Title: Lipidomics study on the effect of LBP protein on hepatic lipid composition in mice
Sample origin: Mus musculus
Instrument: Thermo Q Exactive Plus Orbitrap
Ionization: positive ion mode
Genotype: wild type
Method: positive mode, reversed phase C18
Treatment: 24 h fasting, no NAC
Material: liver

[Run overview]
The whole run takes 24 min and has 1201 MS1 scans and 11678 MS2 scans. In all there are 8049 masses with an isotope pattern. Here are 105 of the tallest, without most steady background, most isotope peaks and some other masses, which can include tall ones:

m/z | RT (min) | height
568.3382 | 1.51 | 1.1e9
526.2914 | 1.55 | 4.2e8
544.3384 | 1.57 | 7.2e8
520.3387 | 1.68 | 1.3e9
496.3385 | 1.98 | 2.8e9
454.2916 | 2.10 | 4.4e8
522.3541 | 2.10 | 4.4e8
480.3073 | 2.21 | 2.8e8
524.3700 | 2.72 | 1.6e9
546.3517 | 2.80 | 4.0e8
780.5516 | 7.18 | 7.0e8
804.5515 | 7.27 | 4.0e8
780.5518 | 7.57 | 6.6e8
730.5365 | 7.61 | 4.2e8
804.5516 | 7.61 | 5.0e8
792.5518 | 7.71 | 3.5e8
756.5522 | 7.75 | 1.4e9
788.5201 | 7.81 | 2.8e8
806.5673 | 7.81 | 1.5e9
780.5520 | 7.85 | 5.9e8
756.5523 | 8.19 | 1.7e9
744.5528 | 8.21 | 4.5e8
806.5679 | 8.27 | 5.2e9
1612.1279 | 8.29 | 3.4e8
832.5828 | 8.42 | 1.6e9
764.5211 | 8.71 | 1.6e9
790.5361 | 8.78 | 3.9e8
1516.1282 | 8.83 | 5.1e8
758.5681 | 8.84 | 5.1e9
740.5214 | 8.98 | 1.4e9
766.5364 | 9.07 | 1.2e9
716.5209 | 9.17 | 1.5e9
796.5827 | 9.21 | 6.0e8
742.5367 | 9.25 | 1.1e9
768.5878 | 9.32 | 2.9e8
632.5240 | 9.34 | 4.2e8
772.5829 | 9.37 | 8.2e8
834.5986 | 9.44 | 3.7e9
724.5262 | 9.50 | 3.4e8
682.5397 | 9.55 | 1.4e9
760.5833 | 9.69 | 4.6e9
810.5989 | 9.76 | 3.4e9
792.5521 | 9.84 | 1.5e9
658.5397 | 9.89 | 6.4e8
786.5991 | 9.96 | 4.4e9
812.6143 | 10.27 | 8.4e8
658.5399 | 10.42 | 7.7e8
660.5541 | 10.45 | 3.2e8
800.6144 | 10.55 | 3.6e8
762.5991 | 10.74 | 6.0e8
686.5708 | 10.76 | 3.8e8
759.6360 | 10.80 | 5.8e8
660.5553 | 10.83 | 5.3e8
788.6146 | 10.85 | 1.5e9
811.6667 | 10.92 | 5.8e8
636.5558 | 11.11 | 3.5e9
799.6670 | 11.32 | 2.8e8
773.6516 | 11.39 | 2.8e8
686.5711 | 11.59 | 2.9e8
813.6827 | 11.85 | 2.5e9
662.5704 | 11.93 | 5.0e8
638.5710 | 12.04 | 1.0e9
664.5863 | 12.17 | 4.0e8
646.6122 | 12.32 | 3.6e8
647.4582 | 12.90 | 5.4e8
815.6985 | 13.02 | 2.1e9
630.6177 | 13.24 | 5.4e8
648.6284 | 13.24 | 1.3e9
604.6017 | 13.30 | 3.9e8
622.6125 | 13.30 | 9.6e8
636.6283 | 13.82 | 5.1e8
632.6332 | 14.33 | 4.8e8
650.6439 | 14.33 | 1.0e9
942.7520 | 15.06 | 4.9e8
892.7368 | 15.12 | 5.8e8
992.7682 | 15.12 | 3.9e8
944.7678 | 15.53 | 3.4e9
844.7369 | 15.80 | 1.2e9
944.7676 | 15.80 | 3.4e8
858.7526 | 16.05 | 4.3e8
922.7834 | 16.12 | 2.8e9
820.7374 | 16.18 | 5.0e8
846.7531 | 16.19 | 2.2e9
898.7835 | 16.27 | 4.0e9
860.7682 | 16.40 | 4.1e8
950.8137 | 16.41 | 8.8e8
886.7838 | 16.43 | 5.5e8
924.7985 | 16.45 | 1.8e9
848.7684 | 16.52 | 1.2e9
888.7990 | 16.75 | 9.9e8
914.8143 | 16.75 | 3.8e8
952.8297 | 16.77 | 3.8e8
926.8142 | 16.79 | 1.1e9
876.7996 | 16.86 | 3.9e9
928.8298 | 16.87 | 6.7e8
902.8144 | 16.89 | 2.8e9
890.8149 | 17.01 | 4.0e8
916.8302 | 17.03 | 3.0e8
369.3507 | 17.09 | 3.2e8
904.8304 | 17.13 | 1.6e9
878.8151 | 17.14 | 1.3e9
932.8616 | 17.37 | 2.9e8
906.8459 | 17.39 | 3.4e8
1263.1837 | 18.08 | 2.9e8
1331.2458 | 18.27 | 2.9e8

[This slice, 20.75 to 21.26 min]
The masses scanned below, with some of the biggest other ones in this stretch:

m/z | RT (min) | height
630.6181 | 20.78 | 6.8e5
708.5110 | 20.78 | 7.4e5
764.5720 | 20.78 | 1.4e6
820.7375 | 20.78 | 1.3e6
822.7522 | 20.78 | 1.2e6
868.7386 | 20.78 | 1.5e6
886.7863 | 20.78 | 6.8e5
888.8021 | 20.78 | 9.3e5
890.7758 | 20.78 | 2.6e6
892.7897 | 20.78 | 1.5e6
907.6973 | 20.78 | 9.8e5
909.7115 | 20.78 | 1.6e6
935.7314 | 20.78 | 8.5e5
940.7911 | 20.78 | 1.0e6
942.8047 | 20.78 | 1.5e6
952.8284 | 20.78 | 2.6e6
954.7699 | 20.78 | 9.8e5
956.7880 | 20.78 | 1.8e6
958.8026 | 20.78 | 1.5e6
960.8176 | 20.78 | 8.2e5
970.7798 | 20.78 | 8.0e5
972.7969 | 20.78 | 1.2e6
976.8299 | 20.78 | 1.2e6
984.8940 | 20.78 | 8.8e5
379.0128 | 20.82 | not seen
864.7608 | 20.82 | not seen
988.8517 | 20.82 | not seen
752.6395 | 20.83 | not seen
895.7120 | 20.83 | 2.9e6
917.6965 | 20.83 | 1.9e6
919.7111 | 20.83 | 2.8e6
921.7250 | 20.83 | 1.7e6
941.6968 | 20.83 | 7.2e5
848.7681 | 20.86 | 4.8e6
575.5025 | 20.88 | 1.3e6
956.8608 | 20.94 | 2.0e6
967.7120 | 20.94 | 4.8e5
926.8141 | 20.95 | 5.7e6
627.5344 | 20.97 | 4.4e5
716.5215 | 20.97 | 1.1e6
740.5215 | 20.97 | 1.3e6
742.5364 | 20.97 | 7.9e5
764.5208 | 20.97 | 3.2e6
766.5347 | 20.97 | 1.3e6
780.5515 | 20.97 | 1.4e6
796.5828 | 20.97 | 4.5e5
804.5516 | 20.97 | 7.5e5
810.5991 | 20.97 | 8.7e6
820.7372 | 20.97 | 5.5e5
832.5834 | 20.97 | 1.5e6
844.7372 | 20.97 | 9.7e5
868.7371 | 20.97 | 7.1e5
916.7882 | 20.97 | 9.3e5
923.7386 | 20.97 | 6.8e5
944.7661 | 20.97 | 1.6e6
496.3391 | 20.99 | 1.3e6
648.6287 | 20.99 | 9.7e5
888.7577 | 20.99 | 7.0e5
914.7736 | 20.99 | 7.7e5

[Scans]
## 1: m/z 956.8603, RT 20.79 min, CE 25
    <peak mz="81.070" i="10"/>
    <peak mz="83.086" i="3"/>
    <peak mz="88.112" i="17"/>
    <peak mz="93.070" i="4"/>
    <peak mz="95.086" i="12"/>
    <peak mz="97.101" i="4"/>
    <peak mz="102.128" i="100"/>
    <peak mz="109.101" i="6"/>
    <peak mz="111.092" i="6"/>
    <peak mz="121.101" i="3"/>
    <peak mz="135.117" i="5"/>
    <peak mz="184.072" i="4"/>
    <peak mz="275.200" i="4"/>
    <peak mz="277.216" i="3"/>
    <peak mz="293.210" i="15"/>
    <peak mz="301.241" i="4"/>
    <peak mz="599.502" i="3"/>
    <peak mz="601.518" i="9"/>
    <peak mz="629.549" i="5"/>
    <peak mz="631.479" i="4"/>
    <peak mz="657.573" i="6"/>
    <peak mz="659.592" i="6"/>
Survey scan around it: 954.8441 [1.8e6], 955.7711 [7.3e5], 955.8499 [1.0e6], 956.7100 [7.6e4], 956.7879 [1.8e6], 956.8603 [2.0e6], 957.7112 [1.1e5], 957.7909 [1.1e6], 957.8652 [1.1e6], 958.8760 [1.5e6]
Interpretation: Ion formula probably C61H114NO6+. Confidence 0.76. Likely class: Glycerolipids.
Peak formulas, by exact mass:
  81.070 C6H9+
  95.086 C7H11+
  97.101 C7H13+
  109.101 C8H13+
  135.117 C10H15+
  275.200 C18H27O2+
  601.518 C39H69O4+
  629.549 C41H73O4+

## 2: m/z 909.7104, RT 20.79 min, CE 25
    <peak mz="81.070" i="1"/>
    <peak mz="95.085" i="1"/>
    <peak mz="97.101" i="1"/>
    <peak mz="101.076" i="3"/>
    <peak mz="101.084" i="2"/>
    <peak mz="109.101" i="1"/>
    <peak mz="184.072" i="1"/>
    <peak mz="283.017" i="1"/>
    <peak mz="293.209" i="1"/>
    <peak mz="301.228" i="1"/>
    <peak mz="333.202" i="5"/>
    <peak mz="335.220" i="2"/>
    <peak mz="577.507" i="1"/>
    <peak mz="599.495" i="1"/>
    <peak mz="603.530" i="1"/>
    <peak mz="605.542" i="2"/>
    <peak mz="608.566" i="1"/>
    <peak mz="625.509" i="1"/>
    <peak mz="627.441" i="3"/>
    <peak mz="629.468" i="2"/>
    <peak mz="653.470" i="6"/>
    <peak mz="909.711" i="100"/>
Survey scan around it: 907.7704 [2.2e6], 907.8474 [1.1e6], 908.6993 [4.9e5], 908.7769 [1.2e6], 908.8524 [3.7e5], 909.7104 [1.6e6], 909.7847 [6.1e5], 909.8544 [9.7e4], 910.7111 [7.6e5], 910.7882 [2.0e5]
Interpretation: Small ions: 109.101 C8H13+, 97.101 C7H13+, 95.085 C7H11+, 81.070 C6H9+. Formula: undetermined. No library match.

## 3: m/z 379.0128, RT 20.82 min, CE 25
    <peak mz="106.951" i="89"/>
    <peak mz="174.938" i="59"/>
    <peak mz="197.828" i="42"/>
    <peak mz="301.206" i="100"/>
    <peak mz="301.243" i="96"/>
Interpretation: Likely inorganic or metal-containing ion. A better scan would help confirm this. Confidence 0.78.

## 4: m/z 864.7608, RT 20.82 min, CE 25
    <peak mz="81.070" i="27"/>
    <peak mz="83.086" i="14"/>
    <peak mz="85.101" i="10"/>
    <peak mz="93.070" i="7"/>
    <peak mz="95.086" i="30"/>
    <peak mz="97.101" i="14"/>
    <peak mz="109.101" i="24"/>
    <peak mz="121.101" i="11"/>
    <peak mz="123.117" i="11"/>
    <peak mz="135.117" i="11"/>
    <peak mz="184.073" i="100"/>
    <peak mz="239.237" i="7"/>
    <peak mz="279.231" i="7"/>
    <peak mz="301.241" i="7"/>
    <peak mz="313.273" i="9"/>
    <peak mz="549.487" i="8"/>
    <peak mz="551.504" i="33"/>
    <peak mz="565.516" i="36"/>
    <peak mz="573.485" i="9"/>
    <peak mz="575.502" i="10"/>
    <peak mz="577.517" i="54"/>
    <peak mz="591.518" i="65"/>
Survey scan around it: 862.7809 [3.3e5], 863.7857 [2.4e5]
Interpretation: Small ions: 135.117 C10H15+, 123.117 C9H15+, 121.101 C9H13+, 109.101 C8H13+, 97.101 C7H13+, 95.086 C7H11+, 93.070 C7H9+, 85.101 C6H13+, 83.086 C6H11+, 81.070 C6H9+. Formula: undetermined. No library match.

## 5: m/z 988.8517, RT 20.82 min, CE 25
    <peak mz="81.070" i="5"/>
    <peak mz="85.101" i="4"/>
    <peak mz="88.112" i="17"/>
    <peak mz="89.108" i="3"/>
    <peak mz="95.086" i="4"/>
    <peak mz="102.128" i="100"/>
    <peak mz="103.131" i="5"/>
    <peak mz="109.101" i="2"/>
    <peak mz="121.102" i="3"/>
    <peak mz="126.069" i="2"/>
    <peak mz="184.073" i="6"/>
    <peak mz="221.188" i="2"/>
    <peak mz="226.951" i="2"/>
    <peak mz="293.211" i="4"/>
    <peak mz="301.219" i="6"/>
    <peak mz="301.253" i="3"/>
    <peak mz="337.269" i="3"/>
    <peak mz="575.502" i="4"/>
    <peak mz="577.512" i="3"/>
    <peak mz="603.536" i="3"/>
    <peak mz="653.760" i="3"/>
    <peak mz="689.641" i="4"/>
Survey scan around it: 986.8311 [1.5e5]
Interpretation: Small ions: 102.128 C6H16N+, 88.112 C5H14N+. Formula: undetermined. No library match.

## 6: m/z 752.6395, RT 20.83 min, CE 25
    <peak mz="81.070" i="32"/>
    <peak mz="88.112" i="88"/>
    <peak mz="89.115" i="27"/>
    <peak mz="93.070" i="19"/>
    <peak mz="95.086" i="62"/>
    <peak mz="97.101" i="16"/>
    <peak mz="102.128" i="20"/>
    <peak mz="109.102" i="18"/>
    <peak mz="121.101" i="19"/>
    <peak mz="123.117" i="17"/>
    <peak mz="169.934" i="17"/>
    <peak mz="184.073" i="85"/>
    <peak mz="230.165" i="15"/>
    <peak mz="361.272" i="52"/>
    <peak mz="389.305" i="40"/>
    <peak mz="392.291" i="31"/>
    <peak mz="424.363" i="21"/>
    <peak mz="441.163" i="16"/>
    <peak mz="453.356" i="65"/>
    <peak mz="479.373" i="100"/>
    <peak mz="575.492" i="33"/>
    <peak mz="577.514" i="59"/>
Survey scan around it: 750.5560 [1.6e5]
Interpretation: Small ions: 123.117 C9H15+, 121.101 C9H13+, 109.102 C8H13+, 102.128 C6H16N+, 97.101 C7H13+, 95.086 C7H11+, 93.070 C7H9+, 88.112 C5H14N+, 81.070 C6H9+. Formula: undetermined. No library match.

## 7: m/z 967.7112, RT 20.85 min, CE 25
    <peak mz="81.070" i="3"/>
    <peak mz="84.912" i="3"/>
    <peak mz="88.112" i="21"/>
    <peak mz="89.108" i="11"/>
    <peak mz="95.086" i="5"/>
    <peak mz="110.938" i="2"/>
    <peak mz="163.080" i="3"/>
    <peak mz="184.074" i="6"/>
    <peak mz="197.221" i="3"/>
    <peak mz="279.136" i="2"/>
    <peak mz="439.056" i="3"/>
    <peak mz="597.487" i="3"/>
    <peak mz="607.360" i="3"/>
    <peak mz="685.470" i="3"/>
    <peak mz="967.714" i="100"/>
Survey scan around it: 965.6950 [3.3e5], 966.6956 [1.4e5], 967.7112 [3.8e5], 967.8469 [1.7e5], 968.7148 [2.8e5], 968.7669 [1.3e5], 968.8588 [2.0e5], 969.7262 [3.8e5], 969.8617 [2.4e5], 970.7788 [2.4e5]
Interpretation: Small ions: 95.086 C7H11+, 89.108 C4H13N2+, 88.112 C5H14N+, 81.070 C6H9+. Formula: undetermined. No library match.

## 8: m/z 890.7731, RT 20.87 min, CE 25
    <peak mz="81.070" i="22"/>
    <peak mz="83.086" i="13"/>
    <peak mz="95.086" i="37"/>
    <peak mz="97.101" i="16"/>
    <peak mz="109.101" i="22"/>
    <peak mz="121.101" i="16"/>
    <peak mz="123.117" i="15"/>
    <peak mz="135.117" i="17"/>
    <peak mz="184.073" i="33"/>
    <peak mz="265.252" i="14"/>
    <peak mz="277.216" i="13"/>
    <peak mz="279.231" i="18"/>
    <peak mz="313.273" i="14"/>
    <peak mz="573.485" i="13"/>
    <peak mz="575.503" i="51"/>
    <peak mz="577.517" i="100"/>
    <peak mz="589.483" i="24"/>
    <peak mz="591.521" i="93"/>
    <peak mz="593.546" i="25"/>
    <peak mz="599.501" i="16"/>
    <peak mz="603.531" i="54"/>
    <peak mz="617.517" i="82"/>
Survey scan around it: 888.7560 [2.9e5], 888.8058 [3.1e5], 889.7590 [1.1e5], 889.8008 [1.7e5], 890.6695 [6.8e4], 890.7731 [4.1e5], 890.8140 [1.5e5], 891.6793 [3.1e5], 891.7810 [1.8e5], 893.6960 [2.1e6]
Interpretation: Small ions: 135.117 C10H15+, 123.117 C9H15+, 121.101 C9H13+, 109.101 C8H13+, 97.101 C7H13+, 95.086 C7H11+, 83.086 C6H11+, 81.070 C6H9+. Formula: undetermined. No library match.

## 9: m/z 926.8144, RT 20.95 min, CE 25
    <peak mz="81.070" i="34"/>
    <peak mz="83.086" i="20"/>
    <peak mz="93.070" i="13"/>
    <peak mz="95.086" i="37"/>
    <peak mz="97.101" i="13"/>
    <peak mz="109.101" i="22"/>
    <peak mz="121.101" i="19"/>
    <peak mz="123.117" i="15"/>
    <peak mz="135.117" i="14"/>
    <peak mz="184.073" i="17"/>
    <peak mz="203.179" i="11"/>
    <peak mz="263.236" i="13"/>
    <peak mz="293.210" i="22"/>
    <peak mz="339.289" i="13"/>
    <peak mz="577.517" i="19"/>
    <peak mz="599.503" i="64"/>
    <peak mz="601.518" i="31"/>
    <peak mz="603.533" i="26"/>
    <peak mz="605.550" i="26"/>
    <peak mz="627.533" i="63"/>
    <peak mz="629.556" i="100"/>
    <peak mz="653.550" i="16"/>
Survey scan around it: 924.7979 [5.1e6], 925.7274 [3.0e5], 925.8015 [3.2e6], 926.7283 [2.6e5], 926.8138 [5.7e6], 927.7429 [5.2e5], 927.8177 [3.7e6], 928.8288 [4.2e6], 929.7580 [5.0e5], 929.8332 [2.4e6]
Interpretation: Lipid: TG 56:5 (C59H104O6, [M+NH4]+).
Peak formulas, by exact mass:
  81.070 C6H9+
  83.086 C6H11+
  93.070 C7H9+
  95.086 C7H11+
  97.101 C7H13+
  109.101 C8H13+
  121.101 C9H13+
  123.117 C9H15+
  135.117 C10H15+
  203.179 C15H23+
  339.289 C21H39O3+
  599.503 C39H67O4+
  601.518 C39H69O4+
  603.533 C39H71O4+
  605.550 C39H73O4+
  627.533 C41H71O4+
  653.550 C43H73O4+

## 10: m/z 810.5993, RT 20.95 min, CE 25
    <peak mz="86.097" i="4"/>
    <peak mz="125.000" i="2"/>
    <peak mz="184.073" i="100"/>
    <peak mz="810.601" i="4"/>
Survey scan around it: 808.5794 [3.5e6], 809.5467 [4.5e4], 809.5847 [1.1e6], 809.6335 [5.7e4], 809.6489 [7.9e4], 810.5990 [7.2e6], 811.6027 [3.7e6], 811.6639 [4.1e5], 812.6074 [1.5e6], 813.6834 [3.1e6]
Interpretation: Ion C46H85NO8P+, likely [M+H]+ of C46H84NO8P; structure open. Confidence 1.00. Likely class: Glycerophospholipids.
Peak formulas, by exact mass:
  86.097 C5H12N+
  184.073 C5H15NO4P+
  810.601 C46H85NO8P+ (precursor)

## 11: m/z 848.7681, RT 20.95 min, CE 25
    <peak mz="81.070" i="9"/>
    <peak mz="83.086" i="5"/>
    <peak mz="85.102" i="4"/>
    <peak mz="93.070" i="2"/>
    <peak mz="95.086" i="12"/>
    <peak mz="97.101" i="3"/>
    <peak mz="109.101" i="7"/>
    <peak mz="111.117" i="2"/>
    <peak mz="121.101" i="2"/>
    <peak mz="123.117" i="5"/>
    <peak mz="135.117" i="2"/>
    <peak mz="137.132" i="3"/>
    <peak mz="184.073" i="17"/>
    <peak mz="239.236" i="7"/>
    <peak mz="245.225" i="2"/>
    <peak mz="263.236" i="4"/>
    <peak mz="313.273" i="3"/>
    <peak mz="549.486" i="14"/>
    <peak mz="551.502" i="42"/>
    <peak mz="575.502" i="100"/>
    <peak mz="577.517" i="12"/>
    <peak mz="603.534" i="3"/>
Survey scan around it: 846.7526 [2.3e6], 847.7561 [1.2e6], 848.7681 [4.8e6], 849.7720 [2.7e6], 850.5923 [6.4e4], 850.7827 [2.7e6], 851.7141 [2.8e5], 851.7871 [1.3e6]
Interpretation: Lipid: TG 50:2 (C53H98O6, [M+NH4]+).
Peak formulas, by exact mass:
  81.070 C6H9+
  83.086 C6H11+
  95.086 C7H11+
  109.101 C8H13+
  123.117 C9H15+
  239.236 C16H31O+
  263.236 C18H31O+
  549.486 C35H65O4+
  551.502 C35H67O4+
  575.502 C37H67O4+

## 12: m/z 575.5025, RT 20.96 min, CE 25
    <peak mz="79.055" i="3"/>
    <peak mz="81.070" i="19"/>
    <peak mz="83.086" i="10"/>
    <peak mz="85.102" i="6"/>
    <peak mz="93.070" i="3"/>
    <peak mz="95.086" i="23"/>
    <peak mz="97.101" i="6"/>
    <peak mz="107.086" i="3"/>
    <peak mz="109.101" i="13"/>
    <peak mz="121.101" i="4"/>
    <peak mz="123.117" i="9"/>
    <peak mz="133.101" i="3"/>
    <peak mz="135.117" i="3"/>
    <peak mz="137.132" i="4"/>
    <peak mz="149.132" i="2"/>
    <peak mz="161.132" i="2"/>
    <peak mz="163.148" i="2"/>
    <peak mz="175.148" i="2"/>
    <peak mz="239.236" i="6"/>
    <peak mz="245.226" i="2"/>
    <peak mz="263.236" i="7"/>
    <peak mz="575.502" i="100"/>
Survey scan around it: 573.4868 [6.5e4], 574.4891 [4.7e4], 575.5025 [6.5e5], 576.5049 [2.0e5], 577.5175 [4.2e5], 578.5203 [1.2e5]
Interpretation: Ion formula C37H67O4+; adduct and structure open. Confidence 1.00. Likely class: Glycerolipids.
Peak formulas, by exact mass:
  79.055 C6H7+
  81.070 C6H9+
  83.086 C6H11+
  85.102 C6H13+
  93.070 C7H9+
  95.086 C7H11+
  97.101 C7H13+
  107.086 C8H11+
  109.101 C8H13+
  121.101 C9H13+
  123.117 C9H15+
  133.101 C10H13+
  135.117 C10H15+
  137.132 C10H17+
  149.132 C11H17+
  161.132 C12H17+
  163.148 C12H19+
  175.148 C13H19+
  239.236 C16H31O+
  245.226 C18H29+
  263.236 C18H31O+
  575.502 C37H67O4+ (precursor)

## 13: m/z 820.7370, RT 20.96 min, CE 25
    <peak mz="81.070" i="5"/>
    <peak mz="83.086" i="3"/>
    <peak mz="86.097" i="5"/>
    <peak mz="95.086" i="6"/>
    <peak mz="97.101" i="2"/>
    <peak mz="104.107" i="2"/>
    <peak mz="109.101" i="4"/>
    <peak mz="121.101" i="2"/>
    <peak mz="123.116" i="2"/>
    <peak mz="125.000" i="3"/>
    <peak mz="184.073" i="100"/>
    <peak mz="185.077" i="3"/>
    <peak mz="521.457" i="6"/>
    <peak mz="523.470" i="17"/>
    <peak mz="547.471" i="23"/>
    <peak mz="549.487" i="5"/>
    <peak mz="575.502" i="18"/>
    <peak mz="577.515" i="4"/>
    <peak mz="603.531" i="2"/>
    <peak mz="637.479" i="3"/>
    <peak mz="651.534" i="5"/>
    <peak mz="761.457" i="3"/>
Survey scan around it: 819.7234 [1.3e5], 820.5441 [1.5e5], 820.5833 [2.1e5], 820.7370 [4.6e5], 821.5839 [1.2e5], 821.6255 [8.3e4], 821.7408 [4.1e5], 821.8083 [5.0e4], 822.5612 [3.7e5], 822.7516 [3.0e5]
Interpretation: [M+NH4]+ of TG 48:2, C51H94O6 (rule-based lipid annotation). Only the total of carbons and double bonds is known.
Peak formulas, by exact mass:
  81.070 C6H9+
  95.086 C7H11+
  521.457 C33H61O4+
  547.471 C35H63O4+
  549.487 C35H65O4+
  575.502 C37H67O4+

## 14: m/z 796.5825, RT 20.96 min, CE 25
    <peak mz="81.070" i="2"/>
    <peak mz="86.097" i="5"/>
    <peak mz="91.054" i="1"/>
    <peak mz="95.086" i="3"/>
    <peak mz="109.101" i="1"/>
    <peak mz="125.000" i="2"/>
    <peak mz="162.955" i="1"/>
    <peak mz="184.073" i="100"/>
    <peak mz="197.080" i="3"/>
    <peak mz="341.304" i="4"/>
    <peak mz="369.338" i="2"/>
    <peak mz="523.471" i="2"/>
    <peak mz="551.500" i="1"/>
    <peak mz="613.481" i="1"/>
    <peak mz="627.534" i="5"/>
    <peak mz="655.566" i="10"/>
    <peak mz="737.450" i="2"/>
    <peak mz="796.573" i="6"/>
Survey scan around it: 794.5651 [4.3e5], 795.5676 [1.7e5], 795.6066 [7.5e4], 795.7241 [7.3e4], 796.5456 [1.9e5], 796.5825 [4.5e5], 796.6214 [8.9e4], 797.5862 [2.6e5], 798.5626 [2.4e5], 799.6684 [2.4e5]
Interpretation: Ion formula C45H83NO8P+; adduct and structure open. Confidence 1.00.
Peak formulas, by exact mass:
  86.097 C5H12N+
  184.073 C5H15NO4P+
  627.534 C41H71O4+
  655.566 C43H75O4+

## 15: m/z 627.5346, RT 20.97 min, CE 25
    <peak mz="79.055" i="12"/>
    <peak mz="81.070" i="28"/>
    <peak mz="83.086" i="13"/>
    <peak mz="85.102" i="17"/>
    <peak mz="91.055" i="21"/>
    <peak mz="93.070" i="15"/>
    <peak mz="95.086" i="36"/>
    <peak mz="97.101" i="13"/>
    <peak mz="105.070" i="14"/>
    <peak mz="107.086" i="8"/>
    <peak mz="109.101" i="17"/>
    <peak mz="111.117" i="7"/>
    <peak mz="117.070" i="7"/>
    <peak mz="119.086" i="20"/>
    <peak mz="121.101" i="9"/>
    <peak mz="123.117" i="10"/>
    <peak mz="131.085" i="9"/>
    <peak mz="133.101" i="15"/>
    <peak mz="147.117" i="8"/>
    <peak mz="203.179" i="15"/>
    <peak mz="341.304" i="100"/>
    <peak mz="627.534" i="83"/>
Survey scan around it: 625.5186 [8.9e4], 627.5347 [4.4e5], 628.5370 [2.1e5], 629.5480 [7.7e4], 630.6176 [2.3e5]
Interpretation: Ion formula C41H71O4+; adduct and structure open. Confidence 0.96. Likely class: Glycerolipids.
Peak formulas, by exact mass:
  79.055 C6H7+
  81.070 C6H9+
  83.086 C6H11+
  85.102 C6H13+
  91.055 C7H7+
  93.070 C7H9+
  95.086 C7H11+
  97.101 C7H13+
  105.070 C8H9+
  107.086 C8H11+
  109.101 C8H13+
  111.117 C8H15+
  117.070 C9H9+
  119.086 C9H11+
  121.101 C9H13+
  123.117 C9H15+
  131.085 C10H11+
  133.101 C10H13+
  147.117 C11H15+
  203.179 C15H23+
  627.534 C41H71O4+ (precursor)

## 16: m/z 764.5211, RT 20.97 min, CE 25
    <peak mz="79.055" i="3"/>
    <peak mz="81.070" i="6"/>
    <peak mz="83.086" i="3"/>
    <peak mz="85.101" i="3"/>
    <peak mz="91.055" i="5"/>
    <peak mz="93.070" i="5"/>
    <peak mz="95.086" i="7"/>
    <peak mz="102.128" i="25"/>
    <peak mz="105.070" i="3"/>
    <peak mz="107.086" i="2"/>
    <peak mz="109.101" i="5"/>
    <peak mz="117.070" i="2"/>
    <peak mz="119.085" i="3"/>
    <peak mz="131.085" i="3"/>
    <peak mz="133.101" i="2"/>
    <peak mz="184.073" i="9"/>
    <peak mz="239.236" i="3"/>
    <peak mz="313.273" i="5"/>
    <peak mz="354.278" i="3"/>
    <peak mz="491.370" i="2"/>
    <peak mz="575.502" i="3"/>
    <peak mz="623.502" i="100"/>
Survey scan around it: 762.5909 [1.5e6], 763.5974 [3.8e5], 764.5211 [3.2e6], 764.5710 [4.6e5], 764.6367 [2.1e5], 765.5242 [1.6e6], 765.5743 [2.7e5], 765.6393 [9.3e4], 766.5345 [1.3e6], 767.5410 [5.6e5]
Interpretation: Ion formula C43H75NO8P+; adduct and structure open.

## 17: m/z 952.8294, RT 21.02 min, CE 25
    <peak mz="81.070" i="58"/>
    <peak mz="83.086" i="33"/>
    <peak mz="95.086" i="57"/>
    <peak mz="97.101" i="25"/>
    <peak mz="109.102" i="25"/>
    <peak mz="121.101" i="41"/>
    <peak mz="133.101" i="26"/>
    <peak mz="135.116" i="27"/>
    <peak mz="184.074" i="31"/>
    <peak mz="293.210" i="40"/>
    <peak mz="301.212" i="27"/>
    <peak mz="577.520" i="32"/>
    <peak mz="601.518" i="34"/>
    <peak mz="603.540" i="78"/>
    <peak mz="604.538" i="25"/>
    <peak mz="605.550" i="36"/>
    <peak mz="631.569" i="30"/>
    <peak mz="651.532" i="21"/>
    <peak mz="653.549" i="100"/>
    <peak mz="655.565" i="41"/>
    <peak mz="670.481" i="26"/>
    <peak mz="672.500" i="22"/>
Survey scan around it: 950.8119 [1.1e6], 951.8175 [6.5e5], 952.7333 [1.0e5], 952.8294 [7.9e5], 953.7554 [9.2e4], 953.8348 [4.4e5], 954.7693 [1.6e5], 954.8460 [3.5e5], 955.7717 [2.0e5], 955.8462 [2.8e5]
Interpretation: Precursor ion composition C61H110NO6+; no structure assigned.
Peak formulas, by exact mass:
  81.070 C6H9+
  83.086 C6H11+
  95.086 C7H11+
  97.101 C7H13+
  109.102 C8H13+
  121.101 C9H13+
  133.101 C10H13+
  135.116 C10H15+
  293.210 C18H29O3+
  577.520 C37H69O4+
  601.518 C39H69O4+
  603.540 C42H69NO+•
  605.550 C39H73O4+
  631.569 C41H75O4+
  653.549 C43H73O4+
  655.565 C43H75O4+

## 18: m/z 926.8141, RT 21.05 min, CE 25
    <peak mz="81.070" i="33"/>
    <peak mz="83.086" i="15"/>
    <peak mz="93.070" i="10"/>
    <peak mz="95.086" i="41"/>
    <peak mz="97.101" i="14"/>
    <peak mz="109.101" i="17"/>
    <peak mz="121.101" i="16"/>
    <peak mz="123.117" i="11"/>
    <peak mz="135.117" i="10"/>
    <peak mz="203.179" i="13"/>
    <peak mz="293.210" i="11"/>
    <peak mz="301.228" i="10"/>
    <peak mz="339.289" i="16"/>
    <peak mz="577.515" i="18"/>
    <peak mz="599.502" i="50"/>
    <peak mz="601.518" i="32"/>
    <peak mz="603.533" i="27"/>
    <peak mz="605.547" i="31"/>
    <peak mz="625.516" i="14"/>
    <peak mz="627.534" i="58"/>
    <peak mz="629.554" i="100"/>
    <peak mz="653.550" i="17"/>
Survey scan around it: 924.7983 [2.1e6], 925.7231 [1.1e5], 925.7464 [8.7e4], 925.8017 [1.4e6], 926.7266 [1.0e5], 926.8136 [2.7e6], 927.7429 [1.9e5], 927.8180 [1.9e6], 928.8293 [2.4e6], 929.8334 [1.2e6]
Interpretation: Lipid: TG 56:5 (C59H104O6, [M+NH4]+).
Peak formulas, by exact mass:
  81.070 C6H9+
  83.086 C6H11+
  93.070 C7H9+
  95.086 C7H11+
  97.101 C7H13+
  109.101 C8H13+
  121.101 C9H13+
  123.117 C9H15+
  135.117 C10H15+
  203.179 C15H23+
  293.210 C18H29O3+
  339.289 C21H39O3+
  599.502 C39H67O4+
  601.518 C39H69O4+
  627.534 C41H71O4+
  629.554 C41H73O4+
  653.550 C43H73O4+

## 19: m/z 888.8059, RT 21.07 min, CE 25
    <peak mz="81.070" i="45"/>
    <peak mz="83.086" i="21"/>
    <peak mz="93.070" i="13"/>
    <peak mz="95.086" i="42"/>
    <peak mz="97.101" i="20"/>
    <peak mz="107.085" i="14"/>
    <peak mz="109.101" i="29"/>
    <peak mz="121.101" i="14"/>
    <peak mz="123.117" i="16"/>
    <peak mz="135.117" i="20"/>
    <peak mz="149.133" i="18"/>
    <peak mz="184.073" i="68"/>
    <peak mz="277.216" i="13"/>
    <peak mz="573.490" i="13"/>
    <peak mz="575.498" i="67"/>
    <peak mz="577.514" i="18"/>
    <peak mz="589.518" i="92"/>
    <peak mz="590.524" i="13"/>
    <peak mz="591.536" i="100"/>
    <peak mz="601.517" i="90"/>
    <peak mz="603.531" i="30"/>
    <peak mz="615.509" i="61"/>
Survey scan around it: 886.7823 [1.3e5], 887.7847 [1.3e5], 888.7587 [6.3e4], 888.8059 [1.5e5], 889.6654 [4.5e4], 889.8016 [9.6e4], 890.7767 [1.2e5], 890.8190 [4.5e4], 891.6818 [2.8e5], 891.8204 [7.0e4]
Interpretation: Small ions: 149.133 C11H17+, 135.117 C10H15+, 123.117 C9H15+, 121.101 C9H13+, 109.101 C8H13+, 107.085 C8H11+, 97.101 C7H13+, 95.086 C7H11+, 93.070 C7H9+, 83.086 C6H11+, 81.070 C6H9+. Formula: undetermined. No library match.

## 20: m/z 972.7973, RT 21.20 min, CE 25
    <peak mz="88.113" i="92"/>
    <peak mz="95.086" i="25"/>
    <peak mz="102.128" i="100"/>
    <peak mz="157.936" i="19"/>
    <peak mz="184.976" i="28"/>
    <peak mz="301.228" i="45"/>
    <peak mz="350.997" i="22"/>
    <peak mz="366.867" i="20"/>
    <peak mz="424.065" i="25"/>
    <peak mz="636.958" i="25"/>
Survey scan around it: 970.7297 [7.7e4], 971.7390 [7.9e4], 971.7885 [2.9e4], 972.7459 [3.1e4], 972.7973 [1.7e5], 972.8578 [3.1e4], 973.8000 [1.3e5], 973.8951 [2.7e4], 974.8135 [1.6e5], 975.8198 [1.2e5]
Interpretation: Ion formula C61H107NNaO6+; adduct and structure open. This ion alone may not settle the call. Confidence 0.96.
Peak formulas, by exact mass:
  88.113 C5H14N+
  95.086 C7H11+
  102.128 C6H16N+

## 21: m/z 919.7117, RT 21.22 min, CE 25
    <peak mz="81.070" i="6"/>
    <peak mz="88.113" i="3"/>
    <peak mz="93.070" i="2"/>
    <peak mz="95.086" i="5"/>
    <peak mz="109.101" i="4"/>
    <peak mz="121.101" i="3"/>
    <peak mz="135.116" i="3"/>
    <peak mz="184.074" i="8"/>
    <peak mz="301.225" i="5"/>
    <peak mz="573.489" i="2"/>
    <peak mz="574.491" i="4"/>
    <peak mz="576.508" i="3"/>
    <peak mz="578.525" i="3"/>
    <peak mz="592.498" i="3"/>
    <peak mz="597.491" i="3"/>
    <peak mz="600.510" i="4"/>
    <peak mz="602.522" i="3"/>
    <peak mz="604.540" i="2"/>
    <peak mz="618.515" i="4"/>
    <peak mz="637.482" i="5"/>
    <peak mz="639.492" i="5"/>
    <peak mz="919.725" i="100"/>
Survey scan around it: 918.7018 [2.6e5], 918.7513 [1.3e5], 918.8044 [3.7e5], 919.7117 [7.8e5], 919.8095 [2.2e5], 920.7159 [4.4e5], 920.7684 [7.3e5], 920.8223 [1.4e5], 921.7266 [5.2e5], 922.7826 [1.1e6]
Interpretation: Small ions: 135.116 C10H15+, 121.101 C9H13+, 109.101 C8H13+, 95.086 C7H11+, 93.070 C7H9+, 88.113 C5H14N+, 81.070 C6H9+. Formula: undetermined. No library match.

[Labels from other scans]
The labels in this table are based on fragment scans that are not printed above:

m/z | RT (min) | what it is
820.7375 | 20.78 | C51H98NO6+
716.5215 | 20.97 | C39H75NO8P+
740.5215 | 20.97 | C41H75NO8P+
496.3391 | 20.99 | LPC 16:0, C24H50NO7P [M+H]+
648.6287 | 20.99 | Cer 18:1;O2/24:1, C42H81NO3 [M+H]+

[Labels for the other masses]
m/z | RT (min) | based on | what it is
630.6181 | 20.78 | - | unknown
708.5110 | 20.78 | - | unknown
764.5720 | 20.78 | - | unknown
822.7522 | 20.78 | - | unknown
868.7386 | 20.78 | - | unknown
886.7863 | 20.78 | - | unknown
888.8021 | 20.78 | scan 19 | unknown
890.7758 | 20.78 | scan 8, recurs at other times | unknown (perhaps background, or a peak's tail)
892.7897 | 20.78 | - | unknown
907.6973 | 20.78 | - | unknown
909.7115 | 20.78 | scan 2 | unknown
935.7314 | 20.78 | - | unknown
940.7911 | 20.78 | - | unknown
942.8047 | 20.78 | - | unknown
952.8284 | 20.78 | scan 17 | C61H110NO6+
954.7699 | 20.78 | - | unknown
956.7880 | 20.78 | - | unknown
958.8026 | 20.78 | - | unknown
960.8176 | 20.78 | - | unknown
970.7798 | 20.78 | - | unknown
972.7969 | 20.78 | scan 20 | probably C61H107NNaO6+
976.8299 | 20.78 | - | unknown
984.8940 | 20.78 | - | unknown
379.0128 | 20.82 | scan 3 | probably an inorganic or metal-containing ion (not in the survey scan, so doubtful)
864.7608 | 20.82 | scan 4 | unknown
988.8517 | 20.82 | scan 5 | unknown
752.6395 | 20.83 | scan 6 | unknown
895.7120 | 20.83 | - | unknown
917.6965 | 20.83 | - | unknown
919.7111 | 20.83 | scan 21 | unknown
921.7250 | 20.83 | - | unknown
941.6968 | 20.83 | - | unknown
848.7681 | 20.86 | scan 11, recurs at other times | TG 50:2, C53H98O6 [M+NH4]+ (perhaps background, or a peak's tail)
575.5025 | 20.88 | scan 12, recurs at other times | C37H67O4+ (perhaps background, or a peak's tail)
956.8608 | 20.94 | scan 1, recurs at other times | tentatively C61H114NO6+ (perhaps background, or a peak's tail)
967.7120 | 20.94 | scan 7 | unknown
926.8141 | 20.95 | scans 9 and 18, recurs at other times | TG 56:5, C59H104O6 [M+NH4]+ (perhaps background, or a peak's tail)
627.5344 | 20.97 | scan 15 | C41H71O4+
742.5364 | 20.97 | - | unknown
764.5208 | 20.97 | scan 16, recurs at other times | probably C43H75NO8P+ (perhaps background, or a peak's tail)
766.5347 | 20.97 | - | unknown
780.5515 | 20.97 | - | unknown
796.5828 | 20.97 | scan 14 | C45H83NO8P+
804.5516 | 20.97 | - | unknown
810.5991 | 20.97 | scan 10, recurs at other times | probably C46H84NO8P [M+H]+ (perhaps background, or a peak's tail)
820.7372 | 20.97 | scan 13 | TG 48:2, C51H94O6 [M+NH4]+
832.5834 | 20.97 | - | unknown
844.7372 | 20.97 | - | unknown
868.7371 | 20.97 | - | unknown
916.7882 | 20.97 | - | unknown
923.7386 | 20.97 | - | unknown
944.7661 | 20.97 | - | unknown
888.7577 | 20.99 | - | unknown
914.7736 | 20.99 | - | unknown